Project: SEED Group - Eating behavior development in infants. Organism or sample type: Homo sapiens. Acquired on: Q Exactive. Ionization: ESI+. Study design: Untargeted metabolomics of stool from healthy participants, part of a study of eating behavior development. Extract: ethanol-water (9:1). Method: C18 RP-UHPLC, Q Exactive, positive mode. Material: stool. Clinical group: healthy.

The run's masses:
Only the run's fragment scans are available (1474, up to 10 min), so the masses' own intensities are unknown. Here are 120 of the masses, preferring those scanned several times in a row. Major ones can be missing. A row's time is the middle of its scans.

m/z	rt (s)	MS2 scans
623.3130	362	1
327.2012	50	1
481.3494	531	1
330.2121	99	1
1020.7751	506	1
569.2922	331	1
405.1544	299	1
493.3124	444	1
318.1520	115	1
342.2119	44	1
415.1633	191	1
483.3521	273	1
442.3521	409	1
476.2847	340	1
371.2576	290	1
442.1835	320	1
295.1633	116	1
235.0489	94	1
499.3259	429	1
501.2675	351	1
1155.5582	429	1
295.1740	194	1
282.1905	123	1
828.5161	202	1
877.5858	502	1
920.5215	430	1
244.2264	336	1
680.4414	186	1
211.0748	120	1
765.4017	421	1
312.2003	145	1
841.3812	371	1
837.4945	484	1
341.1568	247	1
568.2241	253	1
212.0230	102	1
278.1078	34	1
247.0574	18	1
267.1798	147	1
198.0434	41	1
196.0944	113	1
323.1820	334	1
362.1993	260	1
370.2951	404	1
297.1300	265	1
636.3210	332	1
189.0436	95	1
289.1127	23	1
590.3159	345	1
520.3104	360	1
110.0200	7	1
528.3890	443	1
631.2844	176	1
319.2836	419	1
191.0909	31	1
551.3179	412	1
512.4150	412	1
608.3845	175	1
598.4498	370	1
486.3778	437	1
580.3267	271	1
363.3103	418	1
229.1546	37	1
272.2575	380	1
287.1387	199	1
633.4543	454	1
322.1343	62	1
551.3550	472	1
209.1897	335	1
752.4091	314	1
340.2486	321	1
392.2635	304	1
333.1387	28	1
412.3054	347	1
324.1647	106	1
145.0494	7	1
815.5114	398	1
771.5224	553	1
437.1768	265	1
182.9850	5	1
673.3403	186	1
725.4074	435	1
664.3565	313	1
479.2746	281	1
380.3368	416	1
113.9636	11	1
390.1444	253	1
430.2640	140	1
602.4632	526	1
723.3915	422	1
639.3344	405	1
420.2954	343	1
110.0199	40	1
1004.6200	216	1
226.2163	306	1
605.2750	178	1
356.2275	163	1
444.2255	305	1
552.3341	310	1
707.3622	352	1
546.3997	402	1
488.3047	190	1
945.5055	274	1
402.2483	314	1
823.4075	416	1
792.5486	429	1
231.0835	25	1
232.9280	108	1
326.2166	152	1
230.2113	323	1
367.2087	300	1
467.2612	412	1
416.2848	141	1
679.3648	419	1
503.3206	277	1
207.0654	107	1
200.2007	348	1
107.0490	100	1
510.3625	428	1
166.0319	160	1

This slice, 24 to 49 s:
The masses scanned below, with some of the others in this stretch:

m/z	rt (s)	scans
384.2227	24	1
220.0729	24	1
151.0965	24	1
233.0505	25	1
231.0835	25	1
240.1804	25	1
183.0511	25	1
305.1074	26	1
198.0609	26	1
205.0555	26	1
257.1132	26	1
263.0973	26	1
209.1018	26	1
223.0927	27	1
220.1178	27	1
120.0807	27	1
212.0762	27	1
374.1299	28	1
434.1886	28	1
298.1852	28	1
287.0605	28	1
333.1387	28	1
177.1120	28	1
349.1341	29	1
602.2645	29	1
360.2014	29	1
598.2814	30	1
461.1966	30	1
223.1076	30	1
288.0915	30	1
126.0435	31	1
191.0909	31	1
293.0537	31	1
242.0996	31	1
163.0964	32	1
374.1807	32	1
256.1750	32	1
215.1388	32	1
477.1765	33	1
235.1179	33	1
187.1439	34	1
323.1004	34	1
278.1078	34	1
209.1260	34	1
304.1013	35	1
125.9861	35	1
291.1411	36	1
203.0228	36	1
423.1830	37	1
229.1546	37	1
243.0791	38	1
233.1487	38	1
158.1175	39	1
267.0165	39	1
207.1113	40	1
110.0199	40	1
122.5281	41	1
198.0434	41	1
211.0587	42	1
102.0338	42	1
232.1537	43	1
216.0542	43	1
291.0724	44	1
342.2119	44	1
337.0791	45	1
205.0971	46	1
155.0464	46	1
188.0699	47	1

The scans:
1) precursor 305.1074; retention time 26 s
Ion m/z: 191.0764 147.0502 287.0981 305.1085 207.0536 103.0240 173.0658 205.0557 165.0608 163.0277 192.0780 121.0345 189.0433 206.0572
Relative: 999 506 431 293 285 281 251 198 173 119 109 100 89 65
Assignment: Mass differences fit H2O to 287.0981, C5H8O4 to 173.0658.

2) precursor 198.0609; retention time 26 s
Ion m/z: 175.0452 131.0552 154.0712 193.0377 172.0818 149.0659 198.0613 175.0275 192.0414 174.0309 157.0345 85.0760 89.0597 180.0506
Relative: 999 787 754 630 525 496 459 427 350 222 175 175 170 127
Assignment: Mass differences fit H2O to 180.0506, CO2 to 154.0712.

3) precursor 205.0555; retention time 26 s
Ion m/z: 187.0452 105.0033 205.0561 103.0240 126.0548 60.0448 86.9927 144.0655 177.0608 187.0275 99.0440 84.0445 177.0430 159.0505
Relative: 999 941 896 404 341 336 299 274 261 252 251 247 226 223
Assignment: Mass differences fit H2O to 187.0452, CO to 177.0608, CH2O2 to 159.0505.

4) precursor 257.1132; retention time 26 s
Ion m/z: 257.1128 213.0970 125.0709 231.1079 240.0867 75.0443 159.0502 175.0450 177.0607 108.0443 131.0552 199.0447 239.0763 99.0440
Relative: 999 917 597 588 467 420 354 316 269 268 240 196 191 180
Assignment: Ion C11H17N2O5+, likely [M+H]+ of C11H16N2O5; structure open.

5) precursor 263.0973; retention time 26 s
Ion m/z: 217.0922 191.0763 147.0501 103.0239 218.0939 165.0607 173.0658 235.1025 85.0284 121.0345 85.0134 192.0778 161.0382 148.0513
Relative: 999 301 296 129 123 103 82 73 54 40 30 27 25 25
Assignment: Mass differences fit CH2O2 to 217.0922.

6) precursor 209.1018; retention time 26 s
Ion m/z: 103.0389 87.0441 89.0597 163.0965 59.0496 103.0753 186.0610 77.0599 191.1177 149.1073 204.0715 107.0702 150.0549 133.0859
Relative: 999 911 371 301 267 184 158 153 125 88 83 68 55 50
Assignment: The ion is C8H17O6+.
Peaks:
- 163.0965 C7H15O4+ loss of CH2O2
- 107.0702 C4H11O3+
- 103.0753 C5H11O2+
- 103.0389 C4H7O3+
- 89.0597 C4H9O2+
- 87.0441 C4H7O2+
- 77.0599 C3H9O2+
- 59.0496 C3H7O+

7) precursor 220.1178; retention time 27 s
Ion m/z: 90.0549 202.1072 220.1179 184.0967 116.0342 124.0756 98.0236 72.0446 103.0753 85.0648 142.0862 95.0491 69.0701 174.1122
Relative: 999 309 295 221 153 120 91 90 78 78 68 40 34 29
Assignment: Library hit: pantothenic acid; C9H17NO5; [M+H]+; CC(C)(CO)C(O)C(=O)NCCC(=O)O. No standard was run, so an isomer is possible. (Organic oxygen compounds / Organooxygen compounds).
Peaks:
- 220.1179 C9H18NO5+ (precursor)
- 202.1072 C9H16NO4+ loss of H2O
- 184.0967 C9H14NO3+ loss of 2 H2O
- 174.1122 C8H16NO3+ loss of CH2O2
- 142.0862 C7H12NO2+ loss of C2H6O3
- 124.0756 C7H10NO+
- 116.0342 C4H6NO3+ (*C(=O)NCCC(=O)O)
- 103.0753 C5H11O2+ (*C(O)C(C)(C)CO)
- 98.0236 C4H4NO2+
- 95.0491 C6H7O+
- 90.0549 C3H8NO2+
- 85.0648 C5H9O+
- 72.0446 C3H6NO+
- 69.0701 C5H9+

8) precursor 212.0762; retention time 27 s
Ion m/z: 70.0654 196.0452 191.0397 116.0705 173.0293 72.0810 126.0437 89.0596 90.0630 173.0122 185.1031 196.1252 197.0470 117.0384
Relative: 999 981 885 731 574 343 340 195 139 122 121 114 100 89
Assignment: Tentative composition C6H14NO7+.
Peaks:
- 196.0452 C5H10NO7+ loss of CH4
- 116.0705 C5H10NO2+ loss of CH4O5
- 89.0596 C4H9O2+
- 72.0810 C4H10N+
- 70.0654 C4H8N+

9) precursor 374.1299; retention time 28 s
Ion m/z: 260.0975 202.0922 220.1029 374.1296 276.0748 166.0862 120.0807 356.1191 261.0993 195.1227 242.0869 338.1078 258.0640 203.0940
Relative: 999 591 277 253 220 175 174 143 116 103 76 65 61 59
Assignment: Mass differences fit H2O to 356.1191. By mass alone: 120.0807 C8H10N+. Often a marker: 120.0807 (phenylalanine immonium); isomers are possible.

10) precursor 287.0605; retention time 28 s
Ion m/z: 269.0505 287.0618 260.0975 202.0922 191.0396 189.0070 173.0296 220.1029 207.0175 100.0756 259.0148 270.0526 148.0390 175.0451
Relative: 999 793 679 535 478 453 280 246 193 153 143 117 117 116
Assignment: Mass differences fit H2O to 269.0505.

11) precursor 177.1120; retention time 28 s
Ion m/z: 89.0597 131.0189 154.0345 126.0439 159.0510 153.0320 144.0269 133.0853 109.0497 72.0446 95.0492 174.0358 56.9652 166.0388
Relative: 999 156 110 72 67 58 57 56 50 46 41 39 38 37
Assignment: The ion is C8H17O4+.
Peaks:
- 109.0497 C3H9O4+ loss of C5H8
- 95.0492 C6H7O+
- 89.0597 C4H9O2+ loss of C4H8O2

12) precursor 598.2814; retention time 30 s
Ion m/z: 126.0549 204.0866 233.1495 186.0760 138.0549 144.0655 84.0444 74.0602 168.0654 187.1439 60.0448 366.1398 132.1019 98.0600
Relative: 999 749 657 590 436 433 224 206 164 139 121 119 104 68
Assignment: Ion C24H44N3O14+, likely [M+H]+ of C24H43N3O14; structure open. Likely class: Organooxygen compounds.
Peaks:
- 366.1398 C14H24NO10+
- 233.1495 C10H21N2O4+
- 204.0866 C8H14NO5+
- 187.1439 C9H19N2O2+
- 186.0760 C8H12NO4+
- 168.0654 C8H10NO3+
- 144.0655 C6H10NO3+
- 138.0549 C7H8NO2+
- 132.1019 C6H14NO2+
- 126.0549 C6H8NO2+
- 98.0600 C5H8NO+
- 84.0444 C4H6NO+
- 74.0602 C3H8NO+
- 60.0448 C2H6NO+
Structure candidates for C24H43N3O14 [M+H]+, most likely first:
- CCC(C)C(NC(=O)C(N)C(C)OC1OC(CO)C(O)C(OC2OC(CO)C(O)C(O)C2O)C1NC(C)=O)C(=O)O (in silico): 0.08
- CC(=O)NC1C(OC(C)C(N)C(=O)NC(CC(C)C)C(=O)O)OC(CO)C(O)C1OC1OC(CO)C(O)C(O)C1O (in silico): 0.04
- other: 0.88

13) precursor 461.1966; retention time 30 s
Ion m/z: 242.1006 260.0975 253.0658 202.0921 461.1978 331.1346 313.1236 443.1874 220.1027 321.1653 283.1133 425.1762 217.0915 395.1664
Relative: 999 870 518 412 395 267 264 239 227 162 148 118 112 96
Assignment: Mass differences fit H2O to 443.1874, 2 H2O to 425.1762.

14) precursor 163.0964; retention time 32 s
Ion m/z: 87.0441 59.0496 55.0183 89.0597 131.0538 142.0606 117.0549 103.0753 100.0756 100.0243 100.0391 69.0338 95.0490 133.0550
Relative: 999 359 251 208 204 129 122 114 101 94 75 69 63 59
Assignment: Ion C7H15O4+, likely [M+H]+ of C7H14O4; structure open.
Peaks:
- 117.0549 C5H9O3+ loss of C2H6O
- 103.0753 C5H11O2+ loss of C2H4O2
- 95.0490 C6H7O+
- 89.0597 C4H9O2+ loss of C3H6O2
- 87.0441 C4H7O2+ loss of C3H8O2
- 69.0338 C4H5O+
- 59.0496 C3H7O+
- 55.0183 C3H3O+

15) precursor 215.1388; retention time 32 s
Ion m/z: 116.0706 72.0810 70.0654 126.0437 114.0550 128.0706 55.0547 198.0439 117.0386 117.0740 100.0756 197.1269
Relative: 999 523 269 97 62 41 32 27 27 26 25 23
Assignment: Putatively Valylproline (C10H18N2O3, [M+H]+): NC(C(=O)N1CCCC1C(=O)O)C(C)C. Class: Carboxylic acids and derivatives.
Peaks:
- 116.0706 C5H10NO2+ (*N1CCCC1C(=O)O)
- 72.0810 C4H10N+ valine immonium
- 70.0654 C4H8N+ pyrrolinium (proline/pyrrolidine immonium)
- 55.0547 C4H7+

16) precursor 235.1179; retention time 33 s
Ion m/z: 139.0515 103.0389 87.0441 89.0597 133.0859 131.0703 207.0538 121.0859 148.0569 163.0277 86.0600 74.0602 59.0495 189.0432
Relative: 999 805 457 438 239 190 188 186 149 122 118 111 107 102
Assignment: Tentative composition C10H19O6+. This scan alone may not settle the call.
Peaks:
- 131.0703 C6H11O3+
- 103.0389 C4H7O3+
- 89.0597 C4H9O2+
- 87.0441 C4H7O2+
- 59.0495 C3H7O+

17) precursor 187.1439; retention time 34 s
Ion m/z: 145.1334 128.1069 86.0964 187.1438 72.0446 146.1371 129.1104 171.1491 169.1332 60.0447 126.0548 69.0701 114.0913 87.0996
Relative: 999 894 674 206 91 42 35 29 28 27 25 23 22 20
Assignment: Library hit: N-(5-acetamidopentyl)acetamide; C9H18N2O2; [M+H]+; C(CCNC(C)=O)CCNC(C)=O. Class: Carboxylic acids and derivatives.
Peaks:
- 187.1438 C9H19N2O2+ (precursor)
- 169.1332 C9H17N2O+ loss of H2O
- 145.1334 C7H17N2O+ loss of C2H2O
- 128.1069 C7H14NO+ (*CCCCCNC(C)=O)
- 114.0913 C6H12NO+ (*CCCCNC(C)=O)
- 86.0964 C5H12N+
- 72.0446 C3H6NO+
- 69.0701 C5H9+
- 60.0447 C2H6NO+

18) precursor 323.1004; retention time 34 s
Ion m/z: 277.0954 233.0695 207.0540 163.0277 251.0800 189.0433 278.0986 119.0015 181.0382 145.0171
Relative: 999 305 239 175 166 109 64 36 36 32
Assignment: Likely metal adduct ion.

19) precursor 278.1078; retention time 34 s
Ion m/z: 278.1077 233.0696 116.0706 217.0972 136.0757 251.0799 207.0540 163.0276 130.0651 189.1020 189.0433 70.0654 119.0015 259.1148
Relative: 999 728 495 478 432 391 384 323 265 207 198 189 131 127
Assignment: By mass alone: 70.0654 C4H8N+. Often a marker: 70.0654 (proline immonium); isomers are possible.

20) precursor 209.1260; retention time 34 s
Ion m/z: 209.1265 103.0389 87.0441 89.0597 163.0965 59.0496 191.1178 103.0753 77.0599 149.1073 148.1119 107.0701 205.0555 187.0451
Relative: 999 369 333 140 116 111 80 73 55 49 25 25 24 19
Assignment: Elutes with scan 17, and the two masses fit one molecule, C9H18N2O2, as [M+H]+ there and [M+Na]+ here. So this ion is probably C9H18N2NaO2+.
Peaks:
- 209.1265 C9H18N2NaO2+ (precursor)
- 149.1073 C9H13N2+
- 103.0753 C5H11O2+
- 87.0441 C4H7O2+
- 77.0599 C3H9O2+
- 59.0496 C3H7O+

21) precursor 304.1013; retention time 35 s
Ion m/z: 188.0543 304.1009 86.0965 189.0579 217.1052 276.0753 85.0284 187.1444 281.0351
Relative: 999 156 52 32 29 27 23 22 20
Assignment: Ion C11H15N5NaO4+, likely [M+Na]+ of C11H15N5O4; structure open. Likely class: Purine nucleosides.
Peaks:
- 304.1009 C11H15N5NaO4+ (precursor)
- 188.0543 C6H7N5NaO+
- 86.0965 C5H12N+

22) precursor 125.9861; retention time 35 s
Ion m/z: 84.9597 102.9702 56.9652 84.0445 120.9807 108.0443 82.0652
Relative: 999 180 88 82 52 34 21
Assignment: Probably not a sample metabolite as such: calcium adduct ion, CaC3H4NO2+.

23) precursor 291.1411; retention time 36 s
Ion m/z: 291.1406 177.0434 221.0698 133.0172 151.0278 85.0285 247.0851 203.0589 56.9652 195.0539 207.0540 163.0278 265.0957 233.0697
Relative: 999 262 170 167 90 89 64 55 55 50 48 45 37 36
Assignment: Probably not a sample metabolite as such: calcium adduct ion, CaC11H27N2O2S+.

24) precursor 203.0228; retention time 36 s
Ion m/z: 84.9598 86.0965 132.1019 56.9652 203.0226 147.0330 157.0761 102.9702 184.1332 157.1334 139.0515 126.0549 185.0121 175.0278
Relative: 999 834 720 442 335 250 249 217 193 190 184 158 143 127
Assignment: Probably not a sample metabolite as such: calcium adduct ion, CaC6H11O5+.

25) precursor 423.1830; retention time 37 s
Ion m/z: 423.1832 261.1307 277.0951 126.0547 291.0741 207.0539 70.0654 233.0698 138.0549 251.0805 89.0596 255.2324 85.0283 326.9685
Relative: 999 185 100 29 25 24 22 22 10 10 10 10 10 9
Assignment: Mass differences fit C6H10O5 to 261.1307. By mass alone: 138.0549 C7H8NO2+, 126.0547 C6H8NO2+, 89.0596 C4H9O2+, 85.0283 C4H5O2+, 70.0654 C4H8N+.

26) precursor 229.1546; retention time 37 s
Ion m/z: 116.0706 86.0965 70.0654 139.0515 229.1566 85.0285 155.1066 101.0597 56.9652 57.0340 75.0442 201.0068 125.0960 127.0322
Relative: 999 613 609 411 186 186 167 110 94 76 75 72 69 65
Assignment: Ion C11H21N2O3+, likely [M+H]+ of C11H20N2O3; structure open. Likely class: Carboxylic acids and derivatives.
Peaks:
- 229.1566 C11H21N2O3+ (precursor)
- 155.1066 C9H15O2+ loss of C2H6N2O
- 125.0960 C8H13O+
- 116.0706 C5H10NO2+
- 101.0597 C5H9O2+
- 86.0965 C5H12N+
- 85.0285 C4H5O2+
- 75.0442 C3H7O2+
- 70.0654 C4H8N+
- 57.0340 C3H5O+

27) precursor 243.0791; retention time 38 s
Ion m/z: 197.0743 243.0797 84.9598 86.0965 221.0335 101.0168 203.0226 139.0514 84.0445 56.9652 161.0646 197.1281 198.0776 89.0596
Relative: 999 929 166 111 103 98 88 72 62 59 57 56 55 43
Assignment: Tentative composition C10H15N2O3S+.
Peaks:
- 243.0797 C10H15N2O3S+ (precursor)
- 197.0743 C9H13N2OS+ loss of CH2O2
- 101.0168 C3H5N2S+
- 89.0596 C4H9O2+
- 86.0965 C5H12N+
- 84.0445 C4H6NO+
Structure candidates for C10H14N2O3S [M+H]+, most likely first:
- alpha-Dehydrobiotin, O=C(O)C=CCCC1SCC2NC(=O)NC21: 0.25
- other: 0.75

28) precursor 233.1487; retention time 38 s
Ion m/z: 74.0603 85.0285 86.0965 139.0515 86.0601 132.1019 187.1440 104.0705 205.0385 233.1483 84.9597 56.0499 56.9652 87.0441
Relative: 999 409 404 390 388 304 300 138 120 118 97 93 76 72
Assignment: Ion C10H21N2O4+, likely [M+H]+ of C10H20N2O4; structure open. Likely class: Carboxylic acids and derivatives.
Peaks:
- 233.1483 C10H21N2O4+ (precursor)
- 187.1440 C9H19N2O2+ loss of CH2O2
- 132.1019 C6H14NO2+
- 104.0705 C4H10NO2+
- 87.0441 C4H7O2+
- 86.0965 C5H12N+
- 86.0601 C4H8NO+
- 85.0285 C4H5O2+
- 74.0603 C3H8NO+
- 56.0499 C3H6N+

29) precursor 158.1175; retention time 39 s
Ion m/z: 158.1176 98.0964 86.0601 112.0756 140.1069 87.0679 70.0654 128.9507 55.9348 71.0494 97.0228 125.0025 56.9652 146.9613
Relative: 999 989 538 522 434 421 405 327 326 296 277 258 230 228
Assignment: Ion C8H16NO2+, likely [M+H]+ of C8H15NO2; structure open.
Peaks:
- 158.1176 C8H16NO2+ (precursor)
- 140.1069 C8H14NO+ loss of H2O
- 112.0756 C6H10NO+ loss of C2H6O
- 98.0964 C6H12N+ loss of C2H4O2
- 86.0601 C4H8NO+ loss of C4H8O
- 71.0494 C4H7O+ loss of C4H9NO
- 70.0654 C4H8N+ loss of C4H8O2
Structure candidates for C8H15NO2 [M+H]+, most likely first:
- CC(=O)C(C)NC(C)C(C)=O (in silico): 0.12
- other: 0.88

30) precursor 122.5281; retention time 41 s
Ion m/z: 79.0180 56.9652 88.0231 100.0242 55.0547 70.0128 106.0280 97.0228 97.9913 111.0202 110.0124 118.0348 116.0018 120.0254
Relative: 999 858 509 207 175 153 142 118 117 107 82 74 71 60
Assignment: No confident match or formula.

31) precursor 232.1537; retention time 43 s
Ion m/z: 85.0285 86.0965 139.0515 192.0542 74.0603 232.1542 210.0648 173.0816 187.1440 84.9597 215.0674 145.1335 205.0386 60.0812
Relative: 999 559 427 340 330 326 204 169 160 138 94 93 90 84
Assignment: Lipid: CAR 4:0 (C11H21NO4, [M+H]+). Branching and the place of the chain on the backbone are not determined.
Peaks:
- 232.1542 C11H22NO4+ (precursor)
- 173.0816 C8H13O4+ loss of C3H9N
- 86.0965 C5H12N+
- 85.0285 C4H5O2+
- 74.0603 C3H8NO+
- 60.0812 C3H10N+

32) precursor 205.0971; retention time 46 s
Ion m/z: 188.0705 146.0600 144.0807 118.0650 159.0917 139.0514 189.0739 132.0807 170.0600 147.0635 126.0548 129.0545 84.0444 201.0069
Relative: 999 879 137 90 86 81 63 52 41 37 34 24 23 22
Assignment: Putatively Tryptophan (C11H12N2O2, [M+H]+): NC(Cc1c[nH]c2ccccc12)C(=O)O Ambiguous: O=C(O)CNCc1c[nH]c2ccccc12 fits too. (Organoheterocyclic compounds / Indoles and derivatives).
Peaks:
- 188.0705 C11H10NO2+ loss of NH3
- 170.0600 C11H8NO+ loss of H2O + NH3
- 159.0917 C10H11N2+ loss of CH2O2
- 146.0600 C9H8NO+ loss of C2H5NO
- 144.0807 C10H10N+ loss of CH3NO2
- 132.0807 C9H10N+ loss of C2H3NO2
- 118.0650 C8H8N+ loss of C3H5NO2

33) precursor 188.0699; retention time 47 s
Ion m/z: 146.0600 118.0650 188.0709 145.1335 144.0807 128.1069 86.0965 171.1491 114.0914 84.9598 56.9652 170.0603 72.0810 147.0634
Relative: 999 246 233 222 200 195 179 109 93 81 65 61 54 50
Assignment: Comes out with scan 32, and together they fit one molecule, C11H12N2O2, as [M+H]+ there and [M+H-NH3]+ here. The ion is then C11H10NO2+.
Peaks:
- 188.0709 C11H10NO2+ (precursor)
- 170.0603 C11H8NO+ loss of H2O
- 146.0600 C9H8NO+ loss of C2H2O
- 144.0807 C10H10N+ loss of CO2
- 118.0650 C8H8N+ loss of C3H2O2

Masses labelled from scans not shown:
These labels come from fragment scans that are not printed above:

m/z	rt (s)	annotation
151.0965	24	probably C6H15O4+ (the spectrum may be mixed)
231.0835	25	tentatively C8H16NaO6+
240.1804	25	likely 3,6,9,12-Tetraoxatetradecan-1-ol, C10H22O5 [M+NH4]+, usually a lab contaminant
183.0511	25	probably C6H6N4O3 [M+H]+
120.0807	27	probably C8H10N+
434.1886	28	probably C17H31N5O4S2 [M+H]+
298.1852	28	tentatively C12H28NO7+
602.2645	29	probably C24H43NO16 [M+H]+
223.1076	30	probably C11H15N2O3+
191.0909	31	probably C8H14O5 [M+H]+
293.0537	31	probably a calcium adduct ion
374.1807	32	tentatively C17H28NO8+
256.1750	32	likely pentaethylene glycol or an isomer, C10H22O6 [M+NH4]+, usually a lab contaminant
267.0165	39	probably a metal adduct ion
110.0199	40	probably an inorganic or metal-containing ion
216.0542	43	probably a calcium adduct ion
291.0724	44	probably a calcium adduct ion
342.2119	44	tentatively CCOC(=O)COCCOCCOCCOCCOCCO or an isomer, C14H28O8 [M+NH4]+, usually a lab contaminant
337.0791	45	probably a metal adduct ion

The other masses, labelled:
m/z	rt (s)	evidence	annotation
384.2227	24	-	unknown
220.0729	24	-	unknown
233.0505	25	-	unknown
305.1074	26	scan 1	unknown
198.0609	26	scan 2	unknown
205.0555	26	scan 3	unknown
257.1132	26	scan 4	probably C11H16N2O5 [M+H]+
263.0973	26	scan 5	unknown
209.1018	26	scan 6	C8H17O6+
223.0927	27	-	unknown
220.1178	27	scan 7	putatively pantothenic acid, C9H17NO5 [M+H]+
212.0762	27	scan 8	tentatively C6H14NO7+
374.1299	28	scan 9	unknown
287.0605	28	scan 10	unknown
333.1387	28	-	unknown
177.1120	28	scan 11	C8H17O4+
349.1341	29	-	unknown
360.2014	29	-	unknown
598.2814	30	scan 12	probably C24H43N3O14 [M+H]+
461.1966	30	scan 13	unknown
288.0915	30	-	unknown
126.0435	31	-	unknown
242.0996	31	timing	probably [M+Na]+ of the molecule that gives 220.1178 (putatively pantothenic acid)
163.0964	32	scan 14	probably C7H14O4 [M+H]+
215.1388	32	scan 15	putatively Valylproline, C10H18N2O3 [M+H]+
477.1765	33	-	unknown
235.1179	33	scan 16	tentatively C10H19O6+
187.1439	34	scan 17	putatively N-(5-acetamidopentyl)acetamide, C9H18N2O2 [M+H]+
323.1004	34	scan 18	probably a metal adduct ion
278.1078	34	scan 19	unknown
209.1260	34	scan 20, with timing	probably [M+Na]+ of the molecule that gives 187.1439 (putatively N-(5-acetamidopentyl)acetamide)
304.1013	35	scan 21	probably C11H15N5O4 [M+Na]+
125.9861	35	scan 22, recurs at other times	probably a calcium adduct ion (perhaps background, or a peak's tail)
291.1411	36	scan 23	probably a calcium adduct ion
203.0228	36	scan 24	probably a calcium adduct ion
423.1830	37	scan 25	unknown
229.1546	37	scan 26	probably C11H20N2O3 [M+H]+
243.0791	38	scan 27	tentatively C10H15N2O3S+
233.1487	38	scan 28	probably C10H20N2O4 [M+H]+
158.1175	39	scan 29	probably C8H15NO2 [M+H]+
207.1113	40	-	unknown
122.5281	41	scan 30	unknown
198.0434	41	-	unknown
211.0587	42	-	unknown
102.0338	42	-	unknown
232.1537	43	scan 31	CAR 4:0, C11H21NO4 [M+H]+
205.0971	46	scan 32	putatively Tryptophan or an isomer, C11H12N2O2 [M+H]+
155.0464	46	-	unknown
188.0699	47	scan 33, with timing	probably [M+H-NH3]+ of the molecule that gives 205.0971 (putatively Tryptophan or an isomer)

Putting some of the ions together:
- At 27 s, 2 masses probably come from one molecule, putatively pantothenic acid (C9H17NO5): 220.1178 [M+H]+ and 242.0996 [M+Na]+.
- At 34 s, 2 masses probably come from one molecule, putatively N-(5-acetamidopentyl)acetamide (C9H18N2O2): 187.1439 [M+H]+ and 209.1260 [M+Na]+.
- At 46 s, 2 masses probably come from one molecule, putatively Tryptophan or an isomer (C11H12N2O2): 205.0971 [M+H]+ and 188.0699 [M+H-NH3]+.